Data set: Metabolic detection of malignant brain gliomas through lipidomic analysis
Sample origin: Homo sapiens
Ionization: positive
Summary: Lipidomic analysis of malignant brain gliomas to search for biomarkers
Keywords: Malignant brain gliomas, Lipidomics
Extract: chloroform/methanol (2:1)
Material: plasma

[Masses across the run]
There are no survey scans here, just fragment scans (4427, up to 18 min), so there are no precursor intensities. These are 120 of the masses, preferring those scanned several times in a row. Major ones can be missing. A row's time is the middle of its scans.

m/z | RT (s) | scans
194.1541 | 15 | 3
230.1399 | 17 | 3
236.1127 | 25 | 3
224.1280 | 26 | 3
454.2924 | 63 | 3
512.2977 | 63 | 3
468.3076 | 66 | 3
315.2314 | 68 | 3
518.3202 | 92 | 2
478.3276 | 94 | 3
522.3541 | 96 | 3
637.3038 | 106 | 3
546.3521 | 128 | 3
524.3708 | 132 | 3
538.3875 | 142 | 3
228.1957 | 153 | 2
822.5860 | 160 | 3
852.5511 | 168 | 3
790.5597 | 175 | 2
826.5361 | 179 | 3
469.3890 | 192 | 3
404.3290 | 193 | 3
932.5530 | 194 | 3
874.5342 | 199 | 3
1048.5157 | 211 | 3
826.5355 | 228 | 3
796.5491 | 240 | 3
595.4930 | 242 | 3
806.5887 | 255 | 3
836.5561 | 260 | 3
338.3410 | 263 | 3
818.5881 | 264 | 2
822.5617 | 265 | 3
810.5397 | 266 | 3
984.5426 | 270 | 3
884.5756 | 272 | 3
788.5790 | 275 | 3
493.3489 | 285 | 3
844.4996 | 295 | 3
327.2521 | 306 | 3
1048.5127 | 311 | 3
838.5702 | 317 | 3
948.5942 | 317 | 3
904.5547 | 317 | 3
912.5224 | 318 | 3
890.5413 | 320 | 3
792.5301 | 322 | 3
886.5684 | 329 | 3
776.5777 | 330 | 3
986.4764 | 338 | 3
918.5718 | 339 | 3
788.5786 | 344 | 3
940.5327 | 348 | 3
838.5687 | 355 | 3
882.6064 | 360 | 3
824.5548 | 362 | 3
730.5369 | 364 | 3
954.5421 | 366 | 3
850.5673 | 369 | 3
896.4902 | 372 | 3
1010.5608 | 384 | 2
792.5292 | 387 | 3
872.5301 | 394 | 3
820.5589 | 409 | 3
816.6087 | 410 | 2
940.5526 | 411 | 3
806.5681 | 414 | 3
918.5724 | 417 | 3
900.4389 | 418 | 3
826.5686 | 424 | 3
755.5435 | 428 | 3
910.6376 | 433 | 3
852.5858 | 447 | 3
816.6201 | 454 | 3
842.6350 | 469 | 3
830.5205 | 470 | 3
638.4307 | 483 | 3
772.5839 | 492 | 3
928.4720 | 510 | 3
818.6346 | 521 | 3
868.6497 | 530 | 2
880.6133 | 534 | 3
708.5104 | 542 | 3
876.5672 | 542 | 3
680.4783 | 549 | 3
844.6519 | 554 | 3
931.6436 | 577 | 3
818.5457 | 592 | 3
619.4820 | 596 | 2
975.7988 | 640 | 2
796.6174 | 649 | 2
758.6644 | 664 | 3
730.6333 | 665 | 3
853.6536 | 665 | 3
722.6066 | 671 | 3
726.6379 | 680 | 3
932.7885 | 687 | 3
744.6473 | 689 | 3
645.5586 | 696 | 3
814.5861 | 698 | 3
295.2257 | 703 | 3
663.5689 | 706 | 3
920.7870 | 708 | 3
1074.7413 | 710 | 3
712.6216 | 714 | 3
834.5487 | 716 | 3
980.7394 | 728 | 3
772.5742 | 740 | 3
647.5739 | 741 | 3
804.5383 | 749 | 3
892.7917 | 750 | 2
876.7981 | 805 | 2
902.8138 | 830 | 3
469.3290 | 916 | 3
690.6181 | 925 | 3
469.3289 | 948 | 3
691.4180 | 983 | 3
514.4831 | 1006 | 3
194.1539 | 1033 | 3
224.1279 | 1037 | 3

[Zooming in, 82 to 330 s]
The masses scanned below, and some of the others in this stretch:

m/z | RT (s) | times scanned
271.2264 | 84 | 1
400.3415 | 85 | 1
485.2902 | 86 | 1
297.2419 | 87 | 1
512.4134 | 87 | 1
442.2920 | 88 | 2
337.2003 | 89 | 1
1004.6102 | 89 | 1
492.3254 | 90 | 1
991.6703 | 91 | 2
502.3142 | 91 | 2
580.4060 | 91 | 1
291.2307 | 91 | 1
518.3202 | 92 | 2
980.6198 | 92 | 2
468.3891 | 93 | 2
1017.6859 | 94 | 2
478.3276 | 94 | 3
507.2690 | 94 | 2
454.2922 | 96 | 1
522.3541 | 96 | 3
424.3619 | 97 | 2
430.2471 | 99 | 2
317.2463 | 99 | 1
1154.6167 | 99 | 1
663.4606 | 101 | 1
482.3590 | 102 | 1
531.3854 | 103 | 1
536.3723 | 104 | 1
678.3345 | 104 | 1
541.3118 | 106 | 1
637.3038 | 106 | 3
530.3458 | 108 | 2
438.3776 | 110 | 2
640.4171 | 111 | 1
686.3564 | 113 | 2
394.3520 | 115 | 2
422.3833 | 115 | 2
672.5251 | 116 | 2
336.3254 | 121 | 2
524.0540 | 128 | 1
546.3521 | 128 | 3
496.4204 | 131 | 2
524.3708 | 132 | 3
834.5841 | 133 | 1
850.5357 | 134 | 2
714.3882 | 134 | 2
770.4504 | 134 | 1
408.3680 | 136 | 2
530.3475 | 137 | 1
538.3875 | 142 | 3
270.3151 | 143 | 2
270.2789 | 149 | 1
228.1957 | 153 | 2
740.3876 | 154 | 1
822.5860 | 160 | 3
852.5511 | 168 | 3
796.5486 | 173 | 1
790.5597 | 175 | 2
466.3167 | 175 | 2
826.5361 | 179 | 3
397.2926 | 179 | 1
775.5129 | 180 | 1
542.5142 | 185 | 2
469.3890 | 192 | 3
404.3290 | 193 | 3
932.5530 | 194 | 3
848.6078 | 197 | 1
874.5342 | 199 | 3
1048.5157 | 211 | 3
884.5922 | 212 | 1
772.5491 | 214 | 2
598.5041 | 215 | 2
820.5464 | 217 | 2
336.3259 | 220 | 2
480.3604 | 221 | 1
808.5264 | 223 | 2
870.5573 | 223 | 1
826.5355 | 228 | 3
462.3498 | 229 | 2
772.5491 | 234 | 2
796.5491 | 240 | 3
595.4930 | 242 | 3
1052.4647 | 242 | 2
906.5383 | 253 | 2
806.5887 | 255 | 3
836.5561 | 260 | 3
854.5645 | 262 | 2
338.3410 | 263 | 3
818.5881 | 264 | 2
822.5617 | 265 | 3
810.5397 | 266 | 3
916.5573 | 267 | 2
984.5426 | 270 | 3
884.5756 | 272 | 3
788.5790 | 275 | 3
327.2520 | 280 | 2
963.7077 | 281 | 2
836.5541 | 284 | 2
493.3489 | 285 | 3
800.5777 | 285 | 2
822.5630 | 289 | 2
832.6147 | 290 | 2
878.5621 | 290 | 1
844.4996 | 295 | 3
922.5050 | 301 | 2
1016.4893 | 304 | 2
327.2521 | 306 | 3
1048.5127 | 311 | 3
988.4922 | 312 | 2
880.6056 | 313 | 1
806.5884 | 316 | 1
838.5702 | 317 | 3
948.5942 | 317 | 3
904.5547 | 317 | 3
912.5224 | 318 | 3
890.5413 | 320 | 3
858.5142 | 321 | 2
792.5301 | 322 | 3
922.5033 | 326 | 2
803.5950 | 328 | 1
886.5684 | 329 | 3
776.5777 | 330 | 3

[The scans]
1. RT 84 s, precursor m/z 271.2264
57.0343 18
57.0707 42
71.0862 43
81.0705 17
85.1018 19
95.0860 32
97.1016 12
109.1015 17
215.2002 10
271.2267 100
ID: Composition C16H31O3+; not identified further. May be an in-source fragment. (p = 1.00).
Peak formulas, by exact mass: 271.2267 = C16H31O3+ (precursor); 215.2002 = C13H27O2+ loss of C3H4O; 109.1015 = C8H13+ loss of C8H18O3; 97.1016 = C7H13+ loss of C9H18O3; 95.0860 = C7H11+ loss of C9H20O3; 85.1018 = C6H13+ loss of C10H18O3; 81.0705 = C6H9+ loss of C10H22O3; 71.0862 = C5H11+; 57.0707 = C4H9+; 57.0343 = C3H5O+

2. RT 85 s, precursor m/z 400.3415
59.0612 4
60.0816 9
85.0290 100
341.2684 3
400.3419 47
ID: Composition C23H46NO4+; not identified further. (p = 1.00).
Peak formulas, by exact mass: 400.3419 = C23H46NO4+ (precursor); 85.0290 = C4H5O2+; 60.0816 = C3H10N+

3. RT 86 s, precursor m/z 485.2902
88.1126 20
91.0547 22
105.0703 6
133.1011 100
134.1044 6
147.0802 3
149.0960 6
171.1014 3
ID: Composition C29H41O6+; not identified further. (p = 0.99). Likely class: Benzene and substituted derivatives.
Peak formulas, by exact mass: 149.0960 = C10H13O+; 133.1011 = C10H13+; 105.0703 = C8H9+; 91.0547 = C7H7+

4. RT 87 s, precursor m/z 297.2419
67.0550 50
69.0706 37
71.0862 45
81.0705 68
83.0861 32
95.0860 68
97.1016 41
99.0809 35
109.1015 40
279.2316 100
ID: Composition C18H33O3+; not identified further. (p = 1.00).
Peak formulas, by exact mass: 279.2316 = C18H31O2+ loss of H2O; 109.1015 = C8H13+ loss of C10H20O3; 99.0809 = C6H11O+ loss of C12H22O2; 97.1016 = C7H13+; 95.0860 = C7H11+; 83.0861 = C6H11+; 81.0705 = C6H9+; 71.0862 = C5H11+; 69.0706 = C5H9+; 67.0550 = C5H7+

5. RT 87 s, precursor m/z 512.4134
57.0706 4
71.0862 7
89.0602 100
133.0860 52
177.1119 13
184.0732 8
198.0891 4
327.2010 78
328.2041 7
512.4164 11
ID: Tentatively Dodecylheptaglycol, CCCCCCCCCCCCOCCOCCOCCOCCOCCOCCOCCO or a related isomer (C26H54O8, [M+NH4]+). (p = 0.58). Likely class: Organooxygen compounds. This scan alone may not settle the call.
Peak formulas, by exact mass: 512.4164 = C26H58NO8+ (precursor); 327.2010 = C14H31O8+ loss of C12H27N; 177.1119 = C8H17O4+; 133.0860 = C6H13O3+; 89.0602 = C4H9O2+; 71.0862 = C5H11+; 57.0706 = C4H9+

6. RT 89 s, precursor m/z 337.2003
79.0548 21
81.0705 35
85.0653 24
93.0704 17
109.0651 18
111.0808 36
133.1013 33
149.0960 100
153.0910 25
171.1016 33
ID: Ion C19H29O5+, likely [M+H]+ of C19H28O5; structure open. (p = 0.92).
Peak formulas, by exact mass: 171.1016 = C9H15O3+ loss of C10H14O2; 153.0910 = C9H13O2+ loss of C10H16O3; 149.0960 = C10H13O+ loss of C9H16O4; 133.1013 = C10H13+; 111.0808 = C7H11O+; 109.0651 = C7H9O+; 93.0704 = C7H9+; 85.0653 = C5H9O+; 81.0705 = C6H9+; 79.0548 = C6H7+

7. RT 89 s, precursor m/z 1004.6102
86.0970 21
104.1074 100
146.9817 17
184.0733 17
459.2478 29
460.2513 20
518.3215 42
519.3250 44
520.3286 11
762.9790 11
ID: By mass alone: 104.1074 C5H14NO+, 86.0970 C5H12N+.

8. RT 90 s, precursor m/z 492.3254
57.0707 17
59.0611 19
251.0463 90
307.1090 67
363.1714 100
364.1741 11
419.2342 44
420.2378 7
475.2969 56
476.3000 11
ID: [M+NH4]+ of C28H43O4P; best candidate, uncertain: bis(2,4-ditert-butylphenyl) hydrogen phosphate, CC(C)(C)c1ccc(OP(=O)(O)Oc2ccc(C(C)(C)C)cc2C(C)(C)C)c(C(C)(C)C)c1. (p = 0.63).
Peak formulas, by exact mass: 475.2969 = C28H44O4P+ loss of NH3; 419.2342 = C24H36O4P+ loss of C4H11N; 363.1714 = C20H28O4P+ loss of C8H19N; 307.1090 = C16H20O4P+ loss of C12H27N; 251.0463 = C12H12O4P+; 57.0707 = C4H9+
Chance of each structure for C28H43O4P [M+NH4]+: 0.63 bis(2,4-ditert-butylphenyl) hydrogen phosphate, CC(C)(C)c1ccc(OP(=O)(O)Oc2ccc(C(C)(C)C)cc2C(C)(C)C)c(C(C)(C)C)c1; 0.04 bis(2,6-ditert-butylphenyl) hydrogen phosphate, CC(C)(C)c1cccc(C(C)(C)C)c1OP(=O)(O)Oc1c(C(C)(C)C)cccc1C(C)(C)C; 0.03 bis(3,5-ditert-butylphenyl) hydrogen phosphate, CC(C)(C)c1cc(OP(=O)(O)Oc2cc(C(C)(C)C)cc(C(C)(C)C)c2)cc(C(C)(C)C)c1; 0.30 not listed

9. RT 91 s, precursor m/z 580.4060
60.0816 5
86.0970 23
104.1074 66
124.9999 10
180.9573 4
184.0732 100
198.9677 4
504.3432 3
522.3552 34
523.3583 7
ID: Best ion formula, uncertain: C28H59N3O7P+. (p = 0.74).
Peak formulas, by exact mass: 522.3552 = C26H53NO7P+ loss of C2H6N2; 124.9999 = C2H6O4P+; 104.1074 = C5H14NO+; 86.0970 = C5H12N+; 60.0816 = C3H10N+

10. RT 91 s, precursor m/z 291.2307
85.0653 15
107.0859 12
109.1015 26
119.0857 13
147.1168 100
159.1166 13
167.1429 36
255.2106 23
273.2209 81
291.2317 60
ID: Composition C19H31O2+; not identified further. (p = 1.00).
Peak formulas, by exact mass: 291.2317 = C19H31O2+ (precursor); 273.2209 = C19H29O+ loss of H2O; 255.2106 = C19H27+ loss of 2 H2O; 167.1429 = C11H19O+ loss of C8H12O; 159.1166 = C12H15+ loss of C7H16O2; 147.1168 = C11H15+ loss of C8H16O2; 119.0857 = C9H11+ loss of C10H20O2; 109.1015 = C8H13+ loss of C11H18O2; 107.0859 = C8H11+ loss of C11H20O2; 85.0653 = C5H9O+

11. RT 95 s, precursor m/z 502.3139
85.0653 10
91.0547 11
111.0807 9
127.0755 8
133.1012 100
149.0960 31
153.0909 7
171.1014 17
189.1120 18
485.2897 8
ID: [M+NH4]+ of C29H40O6; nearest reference CCCc1ccc(C2OC(C(O)CO)C3OC(c4ccc(CCC)cc4)OC(CCC)C3O2)cc1, or a close isomer.
Peak formulas, by exact mass: 485.2897 = C29H41O6+ loss of NH3; 189.1120 = C9H17O4+; 171.1014 = C9H15O3+; 153.0909 = C9H13O2+; 149.0960 = C10H13O+; 133.1012 = C10H13+; 91.0547 = C7H7+; 85.0653 = C5H9O+

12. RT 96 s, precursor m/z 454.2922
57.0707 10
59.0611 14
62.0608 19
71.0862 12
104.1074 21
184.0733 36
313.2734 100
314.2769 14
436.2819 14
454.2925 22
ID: Composition C21H45NO7P+; not identified further. (p = 1.00).
Peak formulas, by exact mass: 454.2925 = C21H45NO7P+ (precursor); 436.2819 = C21H43NO6P+ loss of H2O; 313.2734 = C19H37O3+ loss of C2H8NO4P; 104.1074 = C5H14NO+; 71.0862 = C5H11+; 62.0608 = C2H8NO+; 57.0707 = C4H9+

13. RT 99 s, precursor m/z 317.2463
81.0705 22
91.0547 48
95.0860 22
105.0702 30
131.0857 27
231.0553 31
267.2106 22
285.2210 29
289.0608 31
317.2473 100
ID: Composition C21H33O2+; not identified further. (p = 1.00).
Peak formulas, by exact mass: 317.2473 = C21H33O2+ (precursor); 285.2210 = C20H29O+ loss of CH4O; 267.2106 = C20H27+; 131.0857 = C10H11+ loss of C11H22O2; 105.0702 = C8H9+; 95.0860 = C7H11+; 91.0547 = C7H7+; 81.0705 = C6H9+

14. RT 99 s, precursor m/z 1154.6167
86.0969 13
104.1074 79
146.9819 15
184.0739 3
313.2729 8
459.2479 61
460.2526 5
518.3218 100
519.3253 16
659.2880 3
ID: By mass alone: 104.1074 C5H14NO+, 86.0969 C5H12N+.

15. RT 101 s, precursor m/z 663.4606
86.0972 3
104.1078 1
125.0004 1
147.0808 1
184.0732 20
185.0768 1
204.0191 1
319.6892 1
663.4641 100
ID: By mass alone: 104.1078 C5H14NO+, 86.0972 C5H12N+.

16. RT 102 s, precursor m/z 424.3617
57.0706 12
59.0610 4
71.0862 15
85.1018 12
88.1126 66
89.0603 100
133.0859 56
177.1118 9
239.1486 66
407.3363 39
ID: Composition C22H50NO6+; not identified further. (p = 0.98). Likely class: Organooxygen compounds.
Peak formulas, by exact mass: 407.3363 = C22H47O6+ loss of NH3; 239.1486 = C10H23O6+ loss of C12H27N; 85.1018 = C6H13+; 71.0862 = C5H11+; 57.0706 = C4H9+

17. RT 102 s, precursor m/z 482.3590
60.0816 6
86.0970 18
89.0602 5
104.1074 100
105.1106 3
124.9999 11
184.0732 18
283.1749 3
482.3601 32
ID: LPC O-16:0, C24H52NO6P, [M+H]+ (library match).
Peak formulas, by exact mass: 482.3601 = C24H53NO6P+ (precursor); 124.9999 = C2H6O4P+; 104.1074 = C5H14NO+; 86.0970 = C5H12N+; 60.0816 = C3H10N+

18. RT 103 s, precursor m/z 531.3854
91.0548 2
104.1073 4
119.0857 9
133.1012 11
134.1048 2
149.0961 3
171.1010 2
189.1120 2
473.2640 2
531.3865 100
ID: Ion C27H56NaO8+, likely [M+Na]+ of C27H56O8; structure open. Another ion of the same compound would help confirm this. (p = 0.92).
Peak formulas, by exact mass: 531.3865 = C27H56NaO8+ (precursor); 189.1120 = C9H17O4+; 171.1010 = C9H15O3+; 149.0961 = C10H13O+; 133.1012 = C10H13+; 119.0857 = C9H11+; 91.0548 = C7H7+

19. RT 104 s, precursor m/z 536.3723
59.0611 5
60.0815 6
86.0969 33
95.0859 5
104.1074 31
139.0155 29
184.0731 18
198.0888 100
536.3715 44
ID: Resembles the [M]+ spectrum of LPC 18:1 (m/z 522.3554); the precursor differs by +CH2. That gives C27H55NO7P+. Suggests one more CH2 (methylated form or homolog). The scaffold is a hypothesis.
Peak formulas, by exact mass: 536.3715 = C27H55NO7P+ (precursor); 198.0888 = C6H17NO4P+; 139.0155 = C3H8O4P+; 104.1074 = C5H14NO+; 95.0859 = C7H11+; 86.0969 = C5H12N+; 60.0815 = C3H10N+

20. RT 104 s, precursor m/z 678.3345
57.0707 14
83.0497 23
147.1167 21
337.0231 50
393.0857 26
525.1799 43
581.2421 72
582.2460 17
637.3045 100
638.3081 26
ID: By mass alone: 147.1167 C11H15+, 57.0707 C4H9+.

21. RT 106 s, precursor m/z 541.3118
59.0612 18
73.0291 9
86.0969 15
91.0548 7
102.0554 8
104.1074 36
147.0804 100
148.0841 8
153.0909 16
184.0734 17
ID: By mass alone: 104.1074 C5H14NO+, 102.0554 C4H8NO2+, 91.0548 C7H7+, 86.0969 C5H12N+, 73.0291 C3H5O2+, 59.0612 C2H7N2+. Candidate ion formulas, none certain: C27H45N2O9+, score 0.14.

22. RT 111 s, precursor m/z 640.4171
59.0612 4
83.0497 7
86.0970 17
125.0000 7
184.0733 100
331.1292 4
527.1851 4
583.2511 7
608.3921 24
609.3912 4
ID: Ion C31H63NO10P+, likely [M+H]+ of C31H62NO10P; structure open. (p = 0.96).
Peak formulas, by exact mass: 608.3921 = C30H59NO9P+ loss of CH4O; 125.0000 = C2H6O4P+; 86.0970 = C5H12N+; 83.0497 = C5H7O+
Chance of each structure for C31H62NO10P [M+H]+: 0.20 CCCCCCCCCCCCCCCC(=O)OCC(COP(=O)([O-])OCC[N+](C)(C)C)OC(=O)CCCC(OC)OC; 0.04 COC(=O)CCCCCCCCCCCCCCCOCC(COP(=O)([O-])OCC[N+](C)(C)C)OCCCCC(=O)OC; 0.76 not listed

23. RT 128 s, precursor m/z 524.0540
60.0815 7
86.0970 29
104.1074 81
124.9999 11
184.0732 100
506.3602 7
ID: By mass alone: 104.1074 C5H14NO+, 86.0970 C5H12N+, 60.0815 C3H10N+.

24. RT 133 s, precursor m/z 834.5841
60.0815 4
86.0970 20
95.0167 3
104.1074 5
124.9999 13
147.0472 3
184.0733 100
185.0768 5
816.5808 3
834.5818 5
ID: Tentatively the lipid PC 36:2;O3 (C44H84NO11P, [M+H]+). (p = 0.52).
Peak formulas, by exact mass: 834.5818 = C44H85NO11P+ (precursor); 124.9999 = C2H6O4P+; 104.1074 = C5H14NO+; 86.0970 = C5H12N+

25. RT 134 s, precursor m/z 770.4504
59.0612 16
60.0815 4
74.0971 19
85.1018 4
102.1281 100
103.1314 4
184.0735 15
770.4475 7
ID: By mass alone: 102.1281 C6H16N+, 74.0971 C4H12N+, 59.0612 C2H7N2+.

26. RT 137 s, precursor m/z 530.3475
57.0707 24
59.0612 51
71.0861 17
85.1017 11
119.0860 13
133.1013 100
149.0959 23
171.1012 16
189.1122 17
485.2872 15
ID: By mass alone: 133.1013 C10H13+, 119.0860 C9H11+, 85.1017 C6H13+, 71.0861 C5H11+, 59.0612 C2H7N2+, 57.0707 C4H9+.

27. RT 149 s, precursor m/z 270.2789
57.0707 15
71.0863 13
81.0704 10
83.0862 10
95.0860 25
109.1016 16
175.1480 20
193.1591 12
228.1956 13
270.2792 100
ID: Best ion formula, uncertain: C17H36NO+. This scan alone may not settle the call. (p = 0.85).
Peak formulas, by exact mass: 270.2792 = C17H36NO+ (precursor); 109.1016 = C8H13+; 95.0860 = C7H11+; 83.0862 = C6H11+ loss of C11H25NO; 81.0704 = C6H9+; 71.0863 = C5H11+ loss of C12H25NO; 57.0707 = C4H9+

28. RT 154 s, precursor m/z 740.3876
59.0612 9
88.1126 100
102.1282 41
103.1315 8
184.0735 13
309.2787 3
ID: By mass alone: 102.1282 C6H16N+, 88.1126 C5H14N+, 59.0612 C2H7N2+.

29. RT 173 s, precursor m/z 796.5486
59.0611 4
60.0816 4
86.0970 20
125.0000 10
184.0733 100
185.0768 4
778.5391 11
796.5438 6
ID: Ion C44H79NO9P+, likely [M+H]+ of C44H78NO9P; structure open. (p = 0.79). Likely class: Glycerophospholipids.
Peak formulas, by exact mass: 796.5438 = C44H79NO9P+ (precursor); 778.5391 = C44H77NO8P+ loss of H2O; 125.0000 = C2H6O4P+; 86.0970 = C5H12N+

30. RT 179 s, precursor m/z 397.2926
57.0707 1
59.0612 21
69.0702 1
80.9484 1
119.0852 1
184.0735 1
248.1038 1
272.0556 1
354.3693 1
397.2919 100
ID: By mass alone: 59.0612 C2H7N2+, 57.0707 C4H9+.

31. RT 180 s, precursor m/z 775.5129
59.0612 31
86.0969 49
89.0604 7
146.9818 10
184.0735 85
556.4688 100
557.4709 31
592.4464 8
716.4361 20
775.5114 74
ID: By mass alone: 89.0604 C4H9O2+, 86.0969 C5H12N+, 59.0612 C2H7N2+.

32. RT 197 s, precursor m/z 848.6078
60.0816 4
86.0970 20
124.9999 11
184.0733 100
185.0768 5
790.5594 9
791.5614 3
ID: Ion C49H87NO8P+, likely [M+H]+ of C49H86NO8P; structure open. This scan alone may not settle the call. (p = 0.81).
Peak formulas, by exact mass: 124.9999 = C2H6O4P+; 86.0970 = C5H12N+

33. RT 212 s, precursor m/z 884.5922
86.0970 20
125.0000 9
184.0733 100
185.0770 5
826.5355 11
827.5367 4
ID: Ion C48H87NO11P+, likely [M+H]+ of C48H86NO11P; structure open. This scan alone may not settle the call. (p = 0.74).
Peak formulas, by exact mass: 826.5355 = C45H79O11P+•; 125.0000 = C2H6O4P+; 86.0970 = C5H12N+

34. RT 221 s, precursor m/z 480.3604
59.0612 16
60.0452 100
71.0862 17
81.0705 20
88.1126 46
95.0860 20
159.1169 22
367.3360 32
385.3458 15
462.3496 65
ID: Losses from the precursor: H2O to 462.3496. By mass alone: 159.1169 C12H15+, 95.0860 C7H11+, 88.1126 C5H14N+, 81.0705 C6H9+, 71.0862 C5H11+, 60.0452 C2H6NO+, 59.0612 C2H7N2+. Candidate ion formulas, none certain: C28H51NO3P+, score 0.18.

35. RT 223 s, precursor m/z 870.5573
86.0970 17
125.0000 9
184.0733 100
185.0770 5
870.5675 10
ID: Tentatively the lipid PC 42:10;O (C50H80NO9P, [M+H]+). (p = 0.60).
Peak formulas, by exact mass: 870.5675 = C50H81NO9P+ (precursor); 125.0000 = C2H6O4P+; 86.0970 = C5H12N+

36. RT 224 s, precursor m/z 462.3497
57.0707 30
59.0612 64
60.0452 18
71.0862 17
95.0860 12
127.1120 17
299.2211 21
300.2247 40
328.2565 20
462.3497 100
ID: By mass alone: 95.0860 C7H11+, 71.0862 C5H11+, 60.0452 C2H6NO+, 59.0612 C2H7N2+, 57.0707 C4H9+.

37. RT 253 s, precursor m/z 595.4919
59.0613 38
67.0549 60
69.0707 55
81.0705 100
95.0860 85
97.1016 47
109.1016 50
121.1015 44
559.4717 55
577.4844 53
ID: Ion C36H67O6+, likely [M+H]+ of C36H66O6; structure open. (p = 0.86).
Peak formulas, by exact mass: 577.4844 = C36H65O5+ loss of H2O; 559.4717 = C36H63O4+ loss of 2 H2O; 121.1015 = C9H13+; 109.1016 = C8H13+; 97.1016 = C7H13+; 95.0860 = C7H11+; 81.0705 = C6H9+; 69.0707 = C5H9+; 67.0549 = C5H7+

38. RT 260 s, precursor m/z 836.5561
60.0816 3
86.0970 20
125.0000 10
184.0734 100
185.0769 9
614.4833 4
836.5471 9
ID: Best ion formula, uncertain: C50H79NO7P+. Another ion of the same compound would help confirm this. (p = 0.79).
Peak formulas, by exact mass: 125.0000 = C2H6O4P+; 86.0970 = C5H12N+

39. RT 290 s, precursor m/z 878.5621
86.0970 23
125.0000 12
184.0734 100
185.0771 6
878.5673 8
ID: Probably PC 44:12, C52H80NO8P, as [M+H]+. (p = 0.87).
Peak formulas, by exact mass: 878.5673 = C52H81NO8P+ (precursor); 125.0000 = C2H6O4P+; 86.0970 = C5H12N+

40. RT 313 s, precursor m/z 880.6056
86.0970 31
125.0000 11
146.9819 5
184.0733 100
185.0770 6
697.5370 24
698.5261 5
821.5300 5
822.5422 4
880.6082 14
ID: Best ion formula, uncertain: C49H87NO10P+. (p = 0.63).
Peak formulas, by exact mass: 880.6082 = C49H87NO10P+ (precursor); 821.5300 = C46H78O10P+ loss of C3H9N; 125.0000 = C2H6O4P+; 86.0970 = C5H12N+

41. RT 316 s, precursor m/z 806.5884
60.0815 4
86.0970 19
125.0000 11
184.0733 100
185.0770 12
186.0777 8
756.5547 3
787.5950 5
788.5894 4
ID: Tentatively the lipid PC 35:1;O2 (C43H84NO10P, [M+H]+). This scan alone may not settle the call. (p = 0.52).
Peak formulas, by exact mass: 125.0000 = C2H6O4P+; 86.0970 = C5H12N+

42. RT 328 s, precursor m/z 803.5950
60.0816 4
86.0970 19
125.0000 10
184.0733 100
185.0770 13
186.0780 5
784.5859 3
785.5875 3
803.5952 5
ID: Probably PC 36:2;O, C44H84NO9P, as [M+H]+. What was isolated is the M+1 isotope of that ion. (p = 0.78)

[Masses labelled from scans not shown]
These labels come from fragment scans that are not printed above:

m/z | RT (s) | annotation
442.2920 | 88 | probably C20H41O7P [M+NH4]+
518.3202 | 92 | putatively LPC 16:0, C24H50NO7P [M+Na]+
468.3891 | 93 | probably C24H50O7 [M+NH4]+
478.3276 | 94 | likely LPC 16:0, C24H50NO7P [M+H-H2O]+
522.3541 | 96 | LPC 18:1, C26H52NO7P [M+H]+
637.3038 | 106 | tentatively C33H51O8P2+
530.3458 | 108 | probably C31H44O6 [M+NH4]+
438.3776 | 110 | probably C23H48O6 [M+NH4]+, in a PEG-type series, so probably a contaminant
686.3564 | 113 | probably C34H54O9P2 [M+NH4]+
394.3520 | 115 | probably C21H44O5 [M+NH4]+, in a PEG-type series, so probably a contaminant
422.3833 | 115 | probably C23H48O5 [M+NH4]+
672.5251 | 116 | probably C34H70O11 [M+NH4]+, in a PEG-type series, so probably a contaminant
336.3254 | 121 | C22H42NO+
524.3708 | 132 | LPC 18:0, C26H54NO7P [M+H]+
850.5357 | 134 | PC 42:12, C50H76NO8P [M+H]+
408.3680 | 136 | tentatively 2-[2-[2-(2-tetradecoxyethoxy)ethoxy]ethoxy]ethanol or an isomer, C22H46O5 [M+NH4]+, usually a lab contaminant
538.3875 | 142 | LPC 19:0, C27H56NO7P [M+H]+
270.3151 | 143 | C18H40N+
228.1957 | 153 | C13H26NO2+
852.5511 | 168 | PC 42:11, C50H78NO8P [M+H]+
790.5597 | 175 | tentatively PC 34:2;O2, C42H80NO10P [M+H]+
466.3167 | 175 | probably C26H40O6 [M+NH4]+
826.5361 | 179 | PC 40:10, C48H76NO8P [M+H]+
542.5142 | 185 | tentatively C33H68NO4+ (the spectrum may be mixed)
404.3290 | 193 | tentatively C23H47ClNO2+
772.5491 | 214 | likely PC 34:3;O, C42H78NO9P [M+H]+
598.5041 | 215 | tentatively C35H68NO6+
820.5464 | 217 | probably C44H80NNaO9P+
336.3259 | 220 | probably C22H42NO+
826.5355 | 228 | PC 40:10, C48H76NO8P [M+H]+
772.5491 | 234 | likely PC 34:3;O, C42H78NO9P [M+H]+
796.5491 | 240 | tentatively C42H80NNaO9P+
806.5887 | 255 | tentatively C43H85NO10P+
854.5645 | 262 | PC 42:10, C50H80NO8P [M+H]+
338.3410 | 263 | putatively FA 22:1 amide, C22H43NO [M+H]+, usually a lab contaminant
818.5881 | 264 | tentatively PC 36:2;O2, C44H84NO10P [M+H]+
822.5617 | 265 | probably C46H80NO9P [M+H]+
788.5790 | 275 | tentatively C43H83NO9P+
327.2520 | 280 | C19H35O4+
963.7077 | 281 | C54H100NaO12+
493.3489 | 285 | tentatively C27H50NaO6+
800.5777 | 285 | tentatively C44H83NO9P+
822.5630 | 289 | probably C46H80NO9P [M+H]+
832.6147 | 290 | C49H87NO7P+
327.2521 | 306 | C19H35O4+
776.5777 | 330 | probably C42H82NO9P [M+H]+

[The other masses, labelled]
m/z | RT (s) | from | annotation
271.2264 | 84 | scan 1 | C16H31O3+
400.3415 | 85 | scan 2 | C23H46NO4+
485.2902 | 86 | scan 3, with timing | probably [M+H]+ of the molecule that gives 502.3142 (C29H40O6)
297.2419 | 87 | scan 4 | C18H33O3+
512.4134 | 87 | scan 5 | tentatively Dodecylheptaglycol or an isomer, C26H54O8 [M+NH4]+, usually a lab contaminant
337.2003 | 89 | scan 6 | probably C19H28O5 [M+H]+
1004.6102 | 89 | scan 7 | unknown
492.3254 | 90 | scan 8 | tentatively bis(2,4-ditert-butylphenyl) hydrogen phosphate, C28H43O4P [M+NH4]+, usually a lab contaminant
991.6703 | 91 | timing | probably [2M+H]+ of the molecule that gives 518.3202 (putatively LPC 16:0)
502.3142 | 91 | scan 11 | tentatively CCCc1ccc(C2OC(C(O)CO)C3OC(c4ccc(CCC)cc4)OC(CCC)C3O2)cc1 or an isomer, C29H40O6 [M+NH4]+
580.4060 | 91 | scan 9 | tentatively C28H59N3O7P+
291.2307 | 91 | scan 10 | C19H31O2+
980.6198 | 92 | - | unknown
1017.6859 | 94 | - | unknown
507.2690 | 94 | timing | probably [M+Na]+ of the molecule that gives 502.3142 (C29H40O6)
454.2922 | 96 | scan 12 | C21H45NO7P+
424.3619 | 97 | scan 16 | C22H50NO6+
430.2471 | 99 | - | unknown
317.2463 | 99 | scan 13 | C21H33O2+
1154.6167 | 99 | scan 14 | unknown
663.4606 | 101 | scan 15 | unknown
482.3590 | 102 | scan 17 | putatively LPC O-16:0, C24H52NO6P [M+H]+
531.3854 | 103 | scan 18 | probably C27H56O8 [M+Na]+
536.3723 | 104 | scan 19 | C27H55NO7P+
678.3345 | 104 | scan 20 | unknown
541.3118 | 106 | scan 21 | unknown
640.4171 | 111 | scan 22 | probably C31H62NO10P [M+H]+
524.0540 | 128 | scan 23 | unknown
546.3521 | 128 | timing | probably [M+Na]+ of the molecule that gives 524.3708 (LPC 18:0)
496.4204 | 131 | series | probably a PEG-type polymer or detergent, one of a series 44.026 Da apart in neutral mass
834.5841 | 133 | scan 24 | tentatively PC 36:2;O3, C44H84NO11P [M+H]+
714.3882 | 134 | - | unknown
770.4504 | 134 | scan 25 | unknown
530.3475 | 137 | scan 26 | unknown
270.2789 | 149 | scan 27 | tentatively C17H36NO+
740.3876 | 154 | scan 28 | unknown
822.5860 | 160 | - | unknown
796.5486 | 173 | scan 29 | probably C44H78NO9P [M+H]+
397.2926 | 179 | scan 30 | unknown
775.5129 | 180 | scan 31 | unknown
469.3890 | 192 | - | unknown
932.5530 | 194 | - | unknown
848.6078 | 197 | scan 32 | probably C49H86NO8P [M+H]+
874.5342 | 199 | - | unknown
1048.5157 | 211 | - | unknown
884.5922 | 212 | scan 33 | probably C48H86NO11P [M+H]+
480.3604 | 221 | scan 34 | unknown
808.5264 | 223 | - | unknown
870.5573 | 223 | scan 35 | tentatively PC 42:10;O, C50H80NO9P [M+H]+
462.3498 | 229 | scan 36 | unknown
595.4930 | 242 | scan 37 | probably C36H66O6 [M+H]+
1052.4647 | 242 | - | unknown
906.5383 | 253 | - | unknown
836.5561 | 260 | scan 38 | tentatively C50H79NO7P+
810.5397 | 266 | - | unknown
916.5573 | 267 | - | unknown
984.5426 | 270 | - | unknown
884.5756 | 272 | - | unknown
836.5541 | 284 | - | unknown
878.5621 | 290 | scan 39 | likely PC 44:12, C52H80NO8P [M+H]+
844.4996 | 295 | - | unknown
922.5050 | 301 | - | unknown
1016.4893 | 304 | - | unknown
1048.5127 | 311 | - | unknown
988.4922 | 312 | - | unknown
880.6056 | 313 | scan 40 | tentatively C49H87NO10P+
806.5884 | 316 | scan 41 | tentatively PC 35:1;O2, C43H84NO10P [M+H]+
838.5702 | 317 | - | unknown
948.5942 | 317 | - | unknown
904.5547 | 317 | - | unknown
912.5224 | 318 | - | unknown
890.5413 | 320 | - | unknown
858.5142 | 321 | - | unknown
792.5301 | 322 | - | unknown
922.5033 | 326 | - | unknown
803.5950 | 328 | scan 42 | perhaps an isotope peak of C44H85NO9P+
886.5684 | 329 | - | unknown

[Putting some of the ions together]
- At 91 s, 3 masses probably come from one molecule, tentatively CCCc1ccc(C2OC(C(O)CO)C3OC(c4ccc(CCC)cc4)OC(CCC)C3O2)cc1 or an isomer (C29H40O6): 502.3142 [M+NH4]+, 485.2902 [M+H]+ and 507.2690 [M+Na]+.
- At 92 s, 2 masses probably come from one molecule, putatively LPC 16:0 (C24H50NO7P): 518.3202 [M+Na]+ and 991.6703 [2M+H]+.
- At 132 s, 2 masses probably come from one molecule, LPC 18:0 (C26H54NO7P): 524.3708 [M+H]+ and 546.3521 [M+Na]+.